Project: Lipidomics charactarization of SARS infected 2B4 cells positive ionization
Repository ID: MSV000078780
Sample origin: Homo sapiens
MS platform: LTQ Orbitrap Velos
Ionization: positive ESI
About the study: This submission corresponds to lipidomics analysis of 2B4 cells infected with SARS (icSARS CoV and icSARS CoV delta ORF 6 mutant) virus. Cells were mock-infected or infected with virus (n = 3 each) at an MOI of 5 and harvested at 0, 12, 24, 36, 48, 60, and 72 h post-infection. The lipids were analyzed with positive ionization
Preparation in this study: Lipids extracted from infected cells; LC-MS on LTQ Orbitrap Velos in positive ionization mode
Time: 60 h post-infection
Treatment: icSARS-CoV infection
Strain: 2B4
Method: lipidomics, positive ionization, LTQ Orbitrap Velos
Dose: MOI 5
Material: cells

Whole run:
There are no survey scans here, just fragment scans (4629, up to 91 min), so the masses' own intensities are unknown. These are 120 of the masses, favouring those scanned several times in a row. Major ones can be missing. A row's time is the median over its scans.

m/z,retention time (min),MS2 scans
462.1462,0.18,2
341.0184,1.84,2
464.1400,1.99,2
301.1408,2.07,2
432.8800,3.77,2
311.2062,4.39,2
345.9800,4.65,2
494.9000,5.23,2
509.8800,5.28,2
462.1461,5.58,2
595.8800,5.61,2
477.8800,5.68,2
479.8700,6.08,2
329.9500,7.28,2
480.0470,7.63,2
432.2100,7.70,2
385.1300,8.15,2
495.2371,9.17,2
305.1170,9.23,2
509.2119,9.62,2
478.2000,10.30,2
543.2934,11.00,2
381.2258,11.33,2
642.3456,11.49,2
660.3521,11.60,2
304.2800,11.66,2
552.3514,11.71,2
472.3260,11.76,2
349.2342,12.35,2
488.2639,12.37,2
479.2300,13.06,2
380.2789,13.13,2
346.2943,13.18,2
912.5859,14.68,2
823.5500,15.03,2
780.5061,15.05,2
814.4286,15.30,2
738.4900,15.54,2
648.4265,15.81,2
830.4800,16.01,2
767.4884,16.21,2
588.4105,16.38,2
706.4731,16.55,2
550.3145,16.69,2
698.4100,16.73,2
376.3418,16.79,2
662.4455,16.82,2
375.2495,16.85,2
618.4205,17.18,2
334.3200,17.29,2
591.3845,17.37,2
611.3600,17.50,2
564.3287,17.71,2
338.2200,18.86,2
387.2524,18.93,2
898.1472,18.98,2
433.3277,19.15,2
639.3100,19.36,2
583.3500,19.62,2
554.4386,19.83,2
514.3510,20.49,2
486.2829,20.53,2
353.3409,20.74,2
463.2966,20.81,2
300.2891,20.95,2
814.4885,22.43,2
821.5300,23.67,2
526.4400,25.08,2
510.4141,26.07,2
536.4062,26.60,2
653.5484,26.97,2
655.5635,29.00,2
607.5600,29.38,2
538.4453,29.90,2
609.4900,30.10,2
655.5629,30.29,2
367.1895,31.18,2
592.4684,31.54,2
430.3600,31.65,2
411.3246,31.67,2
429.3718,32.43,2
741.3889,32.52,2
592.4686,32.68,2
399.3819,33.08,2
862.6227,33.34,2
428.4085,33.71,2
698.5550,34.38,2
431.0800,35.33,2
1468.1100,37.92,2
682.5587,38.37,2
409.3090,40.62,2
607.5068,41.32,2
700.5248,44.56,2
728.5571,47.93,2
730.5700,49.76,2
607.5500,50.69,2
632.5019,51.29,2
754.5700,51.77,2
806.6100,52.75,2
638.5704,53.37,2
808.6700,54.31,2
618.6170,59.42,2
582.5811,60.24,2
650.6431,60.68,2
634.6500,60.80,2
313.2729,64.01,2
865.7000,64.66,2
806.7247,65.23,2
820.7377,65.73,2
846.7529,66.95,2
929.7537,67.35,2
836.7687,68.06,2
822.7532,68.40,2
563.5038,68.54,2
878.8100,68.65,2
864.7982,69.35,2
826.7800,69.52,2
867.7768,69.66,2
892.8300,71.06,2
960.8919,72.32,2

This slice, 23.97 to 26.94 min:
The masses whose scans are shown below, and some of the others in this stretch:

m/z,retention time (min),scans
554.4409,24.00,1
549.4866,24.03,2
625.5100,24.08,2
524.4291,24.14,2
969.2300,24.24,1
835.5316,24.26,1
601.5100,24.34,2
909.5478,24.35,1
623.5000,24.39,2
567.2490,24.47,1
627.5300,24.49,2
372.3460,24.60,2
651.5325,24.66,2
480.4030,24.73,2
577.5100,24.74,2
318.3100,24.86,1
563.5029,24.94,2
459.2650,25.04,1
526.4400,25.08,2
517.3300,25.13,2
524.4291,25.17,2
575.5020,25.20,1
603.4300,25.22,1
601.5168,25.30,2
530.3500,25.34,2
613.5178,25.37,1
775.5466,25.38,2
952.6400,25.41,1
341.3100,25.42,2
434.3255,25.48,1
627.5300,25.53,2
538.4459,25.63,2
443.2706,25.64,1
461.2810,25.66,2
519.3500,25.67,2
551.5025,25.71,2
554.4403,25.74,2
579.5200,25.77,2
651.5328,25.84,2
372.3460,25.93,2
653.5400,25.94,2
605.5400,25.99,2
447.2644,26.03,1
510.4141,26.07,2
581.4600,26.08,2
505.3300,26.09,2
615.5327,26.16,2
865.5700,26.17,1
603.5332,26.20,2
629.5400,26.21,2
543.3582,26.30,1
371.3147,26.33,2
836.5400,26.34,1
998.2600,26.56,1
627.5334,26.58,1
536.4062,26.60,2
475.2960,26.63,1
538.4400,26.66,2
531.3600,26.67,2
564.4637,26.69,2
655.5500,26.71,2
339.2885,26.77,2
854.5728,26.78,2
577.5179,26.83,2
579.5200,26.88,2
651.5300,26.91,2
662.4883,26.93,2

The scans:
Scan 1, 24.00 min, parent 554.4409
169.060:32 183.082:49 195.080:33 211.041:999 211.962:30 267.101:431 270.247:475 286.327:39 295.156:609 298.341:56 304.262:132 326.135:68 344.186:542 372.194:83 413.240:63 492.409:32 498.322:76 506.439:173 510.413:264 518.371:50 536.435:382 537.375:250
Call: Best ion formula, uncertain: C32H60NO6+.

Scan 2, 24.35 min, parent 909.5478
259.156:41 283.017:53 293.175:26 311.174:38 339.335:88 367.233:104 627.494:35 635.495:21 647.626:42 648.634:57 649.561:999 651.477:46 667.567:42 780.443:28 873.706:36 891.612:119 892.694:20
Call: Best ion formula, uncertain: C49H82O13P+. Another ion of the same compound would help confirm this.

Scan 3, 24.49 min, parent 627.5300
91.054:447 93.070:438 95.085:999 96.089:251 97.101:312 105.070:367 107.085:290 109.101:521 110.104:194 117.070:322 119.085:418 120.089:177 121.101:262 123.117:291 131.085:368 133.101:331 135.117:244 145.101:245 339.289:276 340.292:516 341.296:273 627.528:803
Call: Fragments with one fitting formula: 145.101 C11H13+, 135.117 C10H15+, 133.101 C10H13+, 131.085 C10H11+, 123.117 C9H15+, 121.101 C9H13+, 119.085 C9H11+, 117.070 C9H9+, 109.101 C8H13+, 107.085 C8H11+, 105.070 C8H9+, 97.101 C7H13+, 95.085 C7H11+, 93.070 C7H9+, 91.054 C7H7+.

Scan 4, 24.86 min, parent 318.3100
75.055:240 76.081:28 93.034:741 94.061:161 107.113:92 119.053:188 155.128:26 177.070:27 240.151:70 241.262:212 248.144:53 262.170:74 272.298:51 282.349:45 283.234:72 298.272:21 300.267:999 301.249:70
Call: Fragments with one fitting formula: 93.034 C6H5O+, 75.055 C2H7N2O+.

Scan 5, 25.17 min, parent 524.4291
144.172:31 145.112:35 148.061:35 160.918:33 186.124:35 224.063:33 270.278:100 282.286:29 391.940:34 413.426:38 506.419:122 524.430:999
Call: Best ion formula, uncertain: C31H58NO5+.
Fragment ions: 148.061 C5H10NO4+; 270.278 C17H36NO+; 506.419 C31H56NO4+; 524.430 C31H58NO5+ (precursor)

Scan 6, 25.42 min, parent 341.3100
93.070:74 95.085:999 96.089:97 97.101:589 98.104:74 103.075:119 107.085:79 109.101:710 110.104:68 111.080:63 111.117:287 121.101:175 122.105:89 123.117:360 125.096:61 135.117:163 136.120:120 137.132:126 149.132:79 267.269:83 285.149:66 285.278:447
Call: Fragments with one fitting formula: 137.132 C10H17+, 135.117 C10H15+, 125.096 C8H13O+, 123.117 C9H15+, 121.101 C9H13+, 111.117 C8H15+, 111.080 C7H11O+, 109.101 C8H13+, 107.085 C8H11+, 103.075 C5H11O2+, 97.101 C7H13+, 95.085 C7H11+, 93.070 C7H9+.

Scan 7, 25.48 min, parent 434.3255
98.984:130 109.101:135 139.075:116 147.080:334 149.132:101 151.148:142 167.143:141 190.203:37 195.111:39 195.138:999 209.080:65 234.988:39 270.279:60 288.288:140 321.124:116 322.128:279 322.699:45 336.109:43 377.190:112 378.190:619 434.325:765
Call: Fragments with one fitting formula: 167.143 C11H19O+, 151.148 C11H19+, 149.132 C11H17+, 109.101 C8H13+.

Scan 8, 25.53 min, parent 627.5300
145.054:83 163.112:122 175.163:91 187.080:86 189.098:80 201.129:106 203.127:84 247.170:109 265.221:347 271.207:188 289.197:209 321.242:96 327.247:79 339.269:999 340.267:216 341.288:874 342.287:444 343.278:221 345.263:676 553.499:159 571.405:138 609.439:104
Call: Best ion formula, uncertain: C41H71O4+. A better scan would help confirm this. Much of the strong signal is not assigned to this ion.

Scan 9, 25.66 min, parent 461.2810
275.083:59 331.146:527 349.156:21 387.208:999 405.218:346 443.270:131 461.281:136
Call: Losses from the precursor: H2O to 443.270, C4H8 to 405.218. Tentative formulas, best first: C27H42O4P+, score 0.36.

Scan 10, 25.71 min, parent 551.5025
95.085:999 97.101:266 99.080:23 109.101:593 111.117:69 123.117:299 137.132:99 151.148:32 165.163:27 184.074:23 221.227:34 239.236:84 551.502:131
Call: Ion formula C35H67O4+; adduct and structure open. Likely class: Glycerolipids.
Fragment ions: 95.085 C7H11+; 97.101 C7H13+; 109.101 C8H13+; 111.117 C8H15+; 123.117 C9H15+; 137.132 C10H17+; 239.236 C16H31O+; 551.502 C35H67O4+ (precursor)

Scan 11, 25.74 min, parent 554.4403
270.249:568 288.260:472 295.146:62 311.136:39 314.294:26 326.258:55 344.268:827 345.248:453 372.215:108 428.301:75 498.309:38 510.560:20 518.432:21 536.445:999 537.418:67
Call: Best ion formula, uncertain: C32H60NO6+. A better scan would help confirm this. Much of the strong signal is not assigned to this ion.

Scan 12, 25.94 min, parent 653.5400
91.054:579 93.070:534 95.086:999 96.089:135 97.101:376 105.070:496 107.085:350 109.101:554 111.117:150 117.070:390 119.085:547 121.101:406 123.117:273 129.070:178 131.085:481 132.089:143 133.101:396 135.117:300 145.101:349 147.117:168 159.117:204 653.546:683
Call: Fragments with one fitting formula: 159.117 C12H15+, 147.117 C11H15+, 145.101 C11H13+, 135.117 C10H15+, 133.101 C10H13+, 131.085 C10H11+, 129.070 C10H9+, 123.117 C9H15+, 121.101 C9H13+, 119.085 C9H11+, 117.070 C9H9+, 111.117 C8H15+, 109.101 C8H13+, 107.085 C8H11+, 105.070 C8H9+, 97.101 C7H13+, 95.086 C7H11+, 93.070 C7H9+, 91.054 C7H7+. Tentative formulas, best first: C43H74O2P+, score 0.11.

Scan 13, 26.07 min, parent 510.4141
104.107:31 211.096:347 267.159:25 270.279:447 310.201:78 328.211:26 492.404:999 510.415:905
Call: Ion formula C30H56NO5+; adduct and structure open.
Fragment ions: 211.096 C11H15O4+; 270.279 C17H36NO+; 310.201 C17H28NO4+; 492.404 C30H54NO4+; 510.415 C30H56NO5+ (precursor)

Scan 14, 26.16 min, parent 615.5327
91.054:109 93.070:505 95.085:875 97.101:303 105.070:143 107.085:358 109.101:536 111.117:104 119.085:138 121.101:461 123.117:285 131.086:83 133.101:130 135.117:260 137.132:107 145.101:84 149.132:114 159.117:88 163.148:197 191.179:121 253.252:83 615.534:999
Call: Best ion formula, uncertain: C40H71O4+.
Fragment ions: 91.054 C7H7+; 93.070 C7H9+; 95.085 C7H11+; 97.101 C7H13+; 105.070 C8H9+; 107.085 C8H11+; 109.101 C8H13+; 111.117 C8H15+; 119.085 C9H11+; 121.101 C9H13+; 123.117 C9H15+; 131.086 C10H11+; 133.101 C10H13+; 135.117 C10H15+; 137.132 C10H17+; 145.101 C11H13+; 149.132 C11H17+; 159.117 C12H15+; 163.148 C12H19+; 191.179 C14H23+; 253.252 C17H33O+; 615.534 C40H71O4+ (precursor)

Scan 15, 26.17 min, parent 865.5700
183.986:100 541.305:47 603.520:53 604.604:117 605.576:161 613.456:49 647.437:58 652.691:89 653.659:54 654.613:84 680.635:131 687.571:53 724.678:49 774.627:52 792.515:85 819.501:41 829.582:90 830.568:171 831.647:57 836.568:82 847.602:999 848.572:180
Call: Best ion formula, uncertain: C45H84O13P+. The selected precursor is its M+2 isotope peak.

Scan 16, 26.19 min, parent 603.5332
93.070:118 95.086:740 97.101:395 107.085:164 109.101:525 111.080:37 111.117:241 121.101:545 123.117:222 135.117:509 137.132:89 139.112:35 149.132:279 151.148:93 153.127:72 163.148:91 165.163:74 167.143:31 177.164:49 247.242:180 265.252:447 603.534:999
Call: Likely formula C39H72O5 ([M+H-H2O]+, ion C39H71O4+). Likely class: Glycerolipids.
Fragment ions: 93.070 C7H9+; 95.086 C7H11+; 97.101 C7H13+; 107.085 C8H11+; 109.101 C8H13+; 111.080 C7H11O+; 111.117 C8H15+; 121.101 C9H13+; 123.117 C9H15+; 135.117 C10H15+; 137.132 C10H17+; 139.112 C9H15O+; 149.132 C11H17+; 151.148 C11H19+; 153.127 C10H17O+; 163.148 C12H19+; 165.163 C12H21+; 167.143 C11H19O+; 177.164 C13H21+; 247.242 C18H31+; 265.252 C18H33O+; 603.534 C39H71O4+ (precursor)

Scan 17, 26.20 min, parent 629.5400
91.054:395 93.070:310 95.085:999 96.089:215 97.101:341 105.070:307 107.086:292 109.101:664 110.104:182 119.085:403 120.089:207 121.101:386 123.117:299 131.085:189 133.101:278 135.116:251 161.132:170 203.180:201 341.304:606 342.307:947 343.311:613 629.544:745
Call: Fragments with one fitting formula: 161.132 C12H17+, 135.116 C10H15+, 133.101 C10H13+, 131.085 C10H11+, 123.117 C9H15+, 121.101 C9H13+, 119.085 C9H11+, 109.101 C8H13+, 107.086 C8H11+, 105.070 C8H9+, 97.101 C7H13+, 95.085 C7H11+, 93.070 C7H9+, 91.054 C7H7+.

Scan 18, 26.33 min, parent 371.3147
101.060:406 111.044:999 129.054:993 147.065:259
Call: [M+H]+ of C22H42O4, probably Di(2-ethylhexyl) adipate, CCCCC(CC)COC(=O)CCCCC(=O)OCC(CC)CCCC. Likely class: Fatty Acyls.
Fragment ions: 101.060 C5H9O2+; 111.044 C6H7O2+; 129.054 C6H9O3+; 147.065 C6H11O4+
Chance of each structure for C22H42O4 [M+H]+: Di(2-ethylhexyl) adipate, CCCCC(CC)COC(=O)CCCCC(=O)OCC(CC)CCCC 76%; Dioctyl adipate, CCCCCCCCOC(=O)CCCCC(=O)OCCCCCCCC 7%; other 17%

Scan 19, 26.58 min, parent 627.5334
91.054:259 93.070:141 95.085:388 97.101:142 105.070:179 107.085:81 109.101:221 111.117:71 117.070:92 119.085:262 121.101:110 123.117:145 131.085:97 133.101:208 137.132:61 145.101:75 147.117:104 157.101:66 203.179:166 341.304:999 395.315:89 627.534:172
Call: Likely formula C41H72O5 ([M+H-H2O]+, ion C41H71O4+). Likely class: Glycerolipids.
Fragment ions: 91.054 C7H7+; 93.070 C7H9+; 95.085 C7H11+; 97.101 C7H13+; 105.070 C8H9+; 107.085 C8H11+; 109.101 C8H13+; 111.117 C8H15+; 117.070 C9H9+; 119.085 C9H11+; 121.101 C9H13+; 123.117 C9H15+; 131.085 C10H11+; 133.101 C10H13+; 137.132 C10H17+; 145.101 C11H13+; 147.117 C11H15+; 157.101 C12H13+; 203.179 C15H23+; 341.304 C21H41O3+; 395.315 C24H43O4+; 627.534 C41H71O4+ (precursor)

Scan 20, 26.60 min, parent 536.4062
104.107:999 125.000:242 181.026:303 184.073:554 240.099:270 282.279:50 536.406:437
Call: Likely formula C28H58NO6P ([M+H]+, ion C28H59NO6P+).
Fragment ions: 104.107 C5H14NO+; 125.000 C2H6O4P+; 181.026 C5H10O5P+; 184.073 C5H15NO4P+; 240.099 C8H19NO5P+; 282.279 C18H36NO+; 536.406 C28H59NO6P+ (precursor)

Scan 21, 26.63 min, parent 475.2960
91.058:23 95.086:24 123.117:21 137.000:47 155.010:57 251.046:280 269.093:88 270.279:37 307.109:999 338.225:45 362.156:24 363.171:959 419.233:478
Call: Likely formula C28H43O4P ([M+H]+, ion C28H44O4P+). Likely class: Organic phosphoric acids and derivatives.
Fragment ions: 137.000 C3H6O4P+; 251.046 C12H12O4P+; 269.093 C13H18O4P+; 307.109 C16H20O4P+; 363.171 C20H28O4P+; 419.233 C24H36O4P+
Chance of each structure for C28H43O4P [M+H]+: bis(2,4-ditert-butylphenyl) hydrogen phosphate, CC(C)(C)c1ccc(OP(=O)(O)Oc2ccc(C(C)(C)C)cc2C(C)(C)C)c(C(C)(C)C)c1 35%; other 65%

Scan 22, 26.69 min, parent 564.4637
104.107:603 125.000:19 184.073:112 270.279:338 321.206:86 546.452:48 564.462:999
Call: Fragments with one fitting formula: 104.107 C5H14NO+. Tentative formulas, best first: C31H66NO5S+, score 0.12.

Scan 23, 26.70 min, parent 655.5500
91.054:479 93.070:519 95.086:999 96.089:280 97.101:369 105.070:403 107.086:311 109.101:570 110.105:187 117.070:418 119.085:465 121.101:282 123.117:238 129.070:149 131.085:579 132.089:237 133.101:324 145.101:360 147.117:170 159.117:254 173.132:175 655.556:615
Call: Tentative formulas, best first: C39H75O7+, score 0.69. If right, neutral C39H74O7, [M+H]+. Under C39H75O7+: fragments: 173.132 C13H17+, 159.117 C12H15+, 147.117 C11H15+, 145.101 C11H13+, 133.101 C10H13+, 131.085 C10H11+, 129.070 C10H9+, 123.117 C9H15+, 121.101 C9H13+, 119.085 C9H11+, 117.070 C9H9+, 109.101 C8H13+, 107.086 C8H11+, 105.070 C8H9+, 97.101 C7H13+, 95.086 C7H11+, 93.070 C7H9+, 91.054 C7H7+.

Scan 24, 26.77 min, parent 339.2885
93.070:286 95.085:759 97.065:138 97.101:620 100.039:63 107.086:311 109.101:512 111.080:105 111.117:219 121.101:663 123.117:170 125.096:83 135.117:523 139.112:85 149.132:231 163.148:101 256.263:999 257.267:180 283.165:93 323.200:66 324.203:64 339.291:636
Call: Ion formula C21H39O3+; adduct and structure open.
Fragment ions: 93.070 C7H9+; 95.085 C7H11+; 97.065 C6H9O+; 97.101 C7H13+; 107.086 C8H11+; 109.101 C8H13+; 111.080 C7H11O+; 111.117 C8H15+; 121.101 C9H13+; 123.117 C9H15+; 125.096 C8H13O+; 135.117 C10H15+; 139.112 C9H15O+; 149.132 C11H17+; 163.148 C12H19+; 339.291 C21H39O3+ (precursor)

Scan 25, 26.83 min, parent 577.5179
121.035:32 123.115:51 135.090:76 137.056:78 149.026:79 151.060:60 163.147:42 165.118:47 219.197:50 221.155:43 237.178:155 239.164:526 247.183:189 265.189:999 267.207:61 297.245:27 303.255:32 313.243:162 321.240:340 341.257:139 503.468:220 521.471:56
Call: Best ion formula, uncertain: C37H69O4+. A better scan would help confirm this.

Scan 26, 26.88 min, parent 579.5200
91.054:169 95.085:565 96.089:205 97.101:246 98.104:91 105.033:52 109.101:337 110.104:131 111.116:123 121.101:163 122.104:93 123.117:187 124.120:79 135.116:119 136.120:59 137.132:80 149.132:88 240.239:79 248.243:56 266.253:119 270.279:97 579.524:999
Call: Fragments with one fitting formula: 149.132 C11H17+, 137.132 C10H17+, 135.116 C10H15+, 123.117 C9H15+, 121.101 C9H13+, 111.116 C8H15+, 109.101 C8H13+, 97.101 C7H13+, 95.085 C7H11+, 91.054 C7H7+.

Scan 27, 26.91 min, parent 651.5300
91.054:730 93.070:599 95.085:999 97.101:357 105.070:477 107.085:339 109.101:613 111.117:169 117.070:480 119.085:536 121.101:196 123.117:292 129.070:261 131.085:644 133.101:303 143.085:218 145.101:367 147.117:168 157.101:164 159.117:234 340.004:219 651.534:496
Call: Likely formula C43H72O5 ([M+H-H2O]+, ion C43H71O4+). Likely class: Glycerolipids.
Fragment ions: 91.054 C7H7+; 93.070 C7H9+; 95.085 C7H11+; 97.101 C7H13+; 105.070 C8H9+; 107.085 C8H11+; 109.101 C8H13+; 111.117 C8H15+; 117.070 C9H9+; 119.085 C9H11+; 121.101 C9H13+; 123.117 C9H15+; 129.070 C10H9+; 131.085 C10H11+; 133.101 C10H13+; 143.085 C11H11+; 145.101 C11H13+; 147.117 C11H15+; 157.101 C12H13+; 159.117 C12H15+; 651.534 C43H71O4+ (precursor)

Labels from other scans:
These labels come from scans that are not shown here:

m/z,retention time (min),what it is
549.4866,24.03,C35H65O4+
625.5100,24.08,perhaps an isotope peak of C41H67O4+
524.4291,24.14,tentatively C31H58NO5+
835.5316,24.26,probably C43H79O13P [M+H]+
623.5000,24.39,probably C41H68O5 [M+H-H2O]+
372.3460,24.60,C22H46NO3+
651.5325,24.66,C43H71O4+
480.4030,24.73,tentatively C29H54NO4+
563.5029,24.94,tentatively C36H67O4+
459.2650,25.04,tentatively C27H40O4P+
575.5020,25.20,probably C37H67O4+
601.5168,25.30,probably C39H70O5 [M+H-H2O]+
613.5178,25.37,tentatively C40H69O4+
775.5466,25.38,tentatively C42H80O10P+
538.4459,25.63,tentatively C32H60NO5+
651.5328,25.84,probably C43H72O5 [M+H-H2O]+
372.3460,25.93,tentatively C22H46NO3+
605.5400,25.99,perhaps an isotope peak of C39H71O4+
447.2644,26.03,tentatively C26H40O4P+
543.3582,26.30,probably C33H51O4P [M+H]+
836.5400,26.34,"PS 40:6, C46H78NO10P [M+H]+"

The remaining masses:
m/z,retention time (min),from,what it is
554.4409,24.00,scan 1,tentatively C32H60NO6+
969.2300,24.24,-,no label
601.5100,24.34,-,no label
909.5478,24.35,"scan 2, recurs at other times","tentatively C49H82O13P+ (perhaps background, or a peak's tail)"
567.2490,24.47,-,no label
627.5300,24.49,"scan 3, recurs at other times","no label (perhaps background, or a peak's tail)"
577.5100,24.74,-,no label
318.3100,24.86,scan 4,no label
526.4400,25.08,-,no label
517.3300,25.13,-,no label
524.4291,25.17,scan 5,tentatively C31H58NO5+
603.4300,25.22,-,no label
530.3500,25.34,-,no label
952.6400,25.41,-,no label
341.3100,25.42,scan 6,no label
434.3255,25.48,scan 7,no label
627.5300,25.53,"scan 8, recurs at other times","tentatively C41H71O4+ (the spectrum may be mixed) (perhaps background, or a peak's tail)"
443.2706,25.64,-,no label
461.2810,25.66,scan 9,no label
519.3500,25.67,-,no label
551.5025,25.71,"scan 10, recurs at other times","C35H67O4+ (perhaps background, or a peak's tail)"
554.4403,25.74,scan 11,tentatively C32H60NO6+ (the spectrum may be mixed)
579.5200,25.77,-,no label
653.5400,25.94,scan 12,no label
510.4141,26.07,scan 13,C30H56NO5+
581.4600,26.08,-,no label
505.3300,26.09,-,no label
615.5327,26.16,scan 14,tentatively C40H71O4+
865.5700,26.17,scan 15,perhaps an isotope peak of C45H84O13P+
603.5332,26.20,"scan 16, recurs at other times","probably C39H72O5 [M+H-H2O]+ (perhaps background, or a peak's tail)"
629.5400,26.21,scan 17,no label
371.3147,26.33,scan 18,"likely Di(2-ethylhexyl) adipate, C22H42O4 [M+H]+, usually a lab contaminant"
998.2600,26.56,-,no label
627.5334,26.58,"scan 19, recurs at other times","probably C41H72O5 [M+H-H2O]+ (perhaps background, or a peak's tail)"
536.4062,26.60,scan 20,probably C28H58NO6P [M+H]+
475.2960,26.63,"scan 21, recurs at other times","probably C28H43O4P [M+H]+ (perhaps background, or a peak's tail)"
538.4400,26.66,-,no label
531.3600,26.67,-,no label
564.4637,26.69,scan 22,no label
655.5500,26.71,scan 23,no label
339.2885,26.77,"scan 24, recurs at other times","C21H39O3+ (perhaps background, or a peak's tail)"
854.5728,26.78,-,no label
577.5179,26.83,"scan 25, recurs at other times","tentatively C37H69O4+ (perhaps background, or a peak's tail)"
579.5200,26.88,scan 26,no label
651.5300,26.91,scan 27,probably C43H72O5 [M+H-H2O]+
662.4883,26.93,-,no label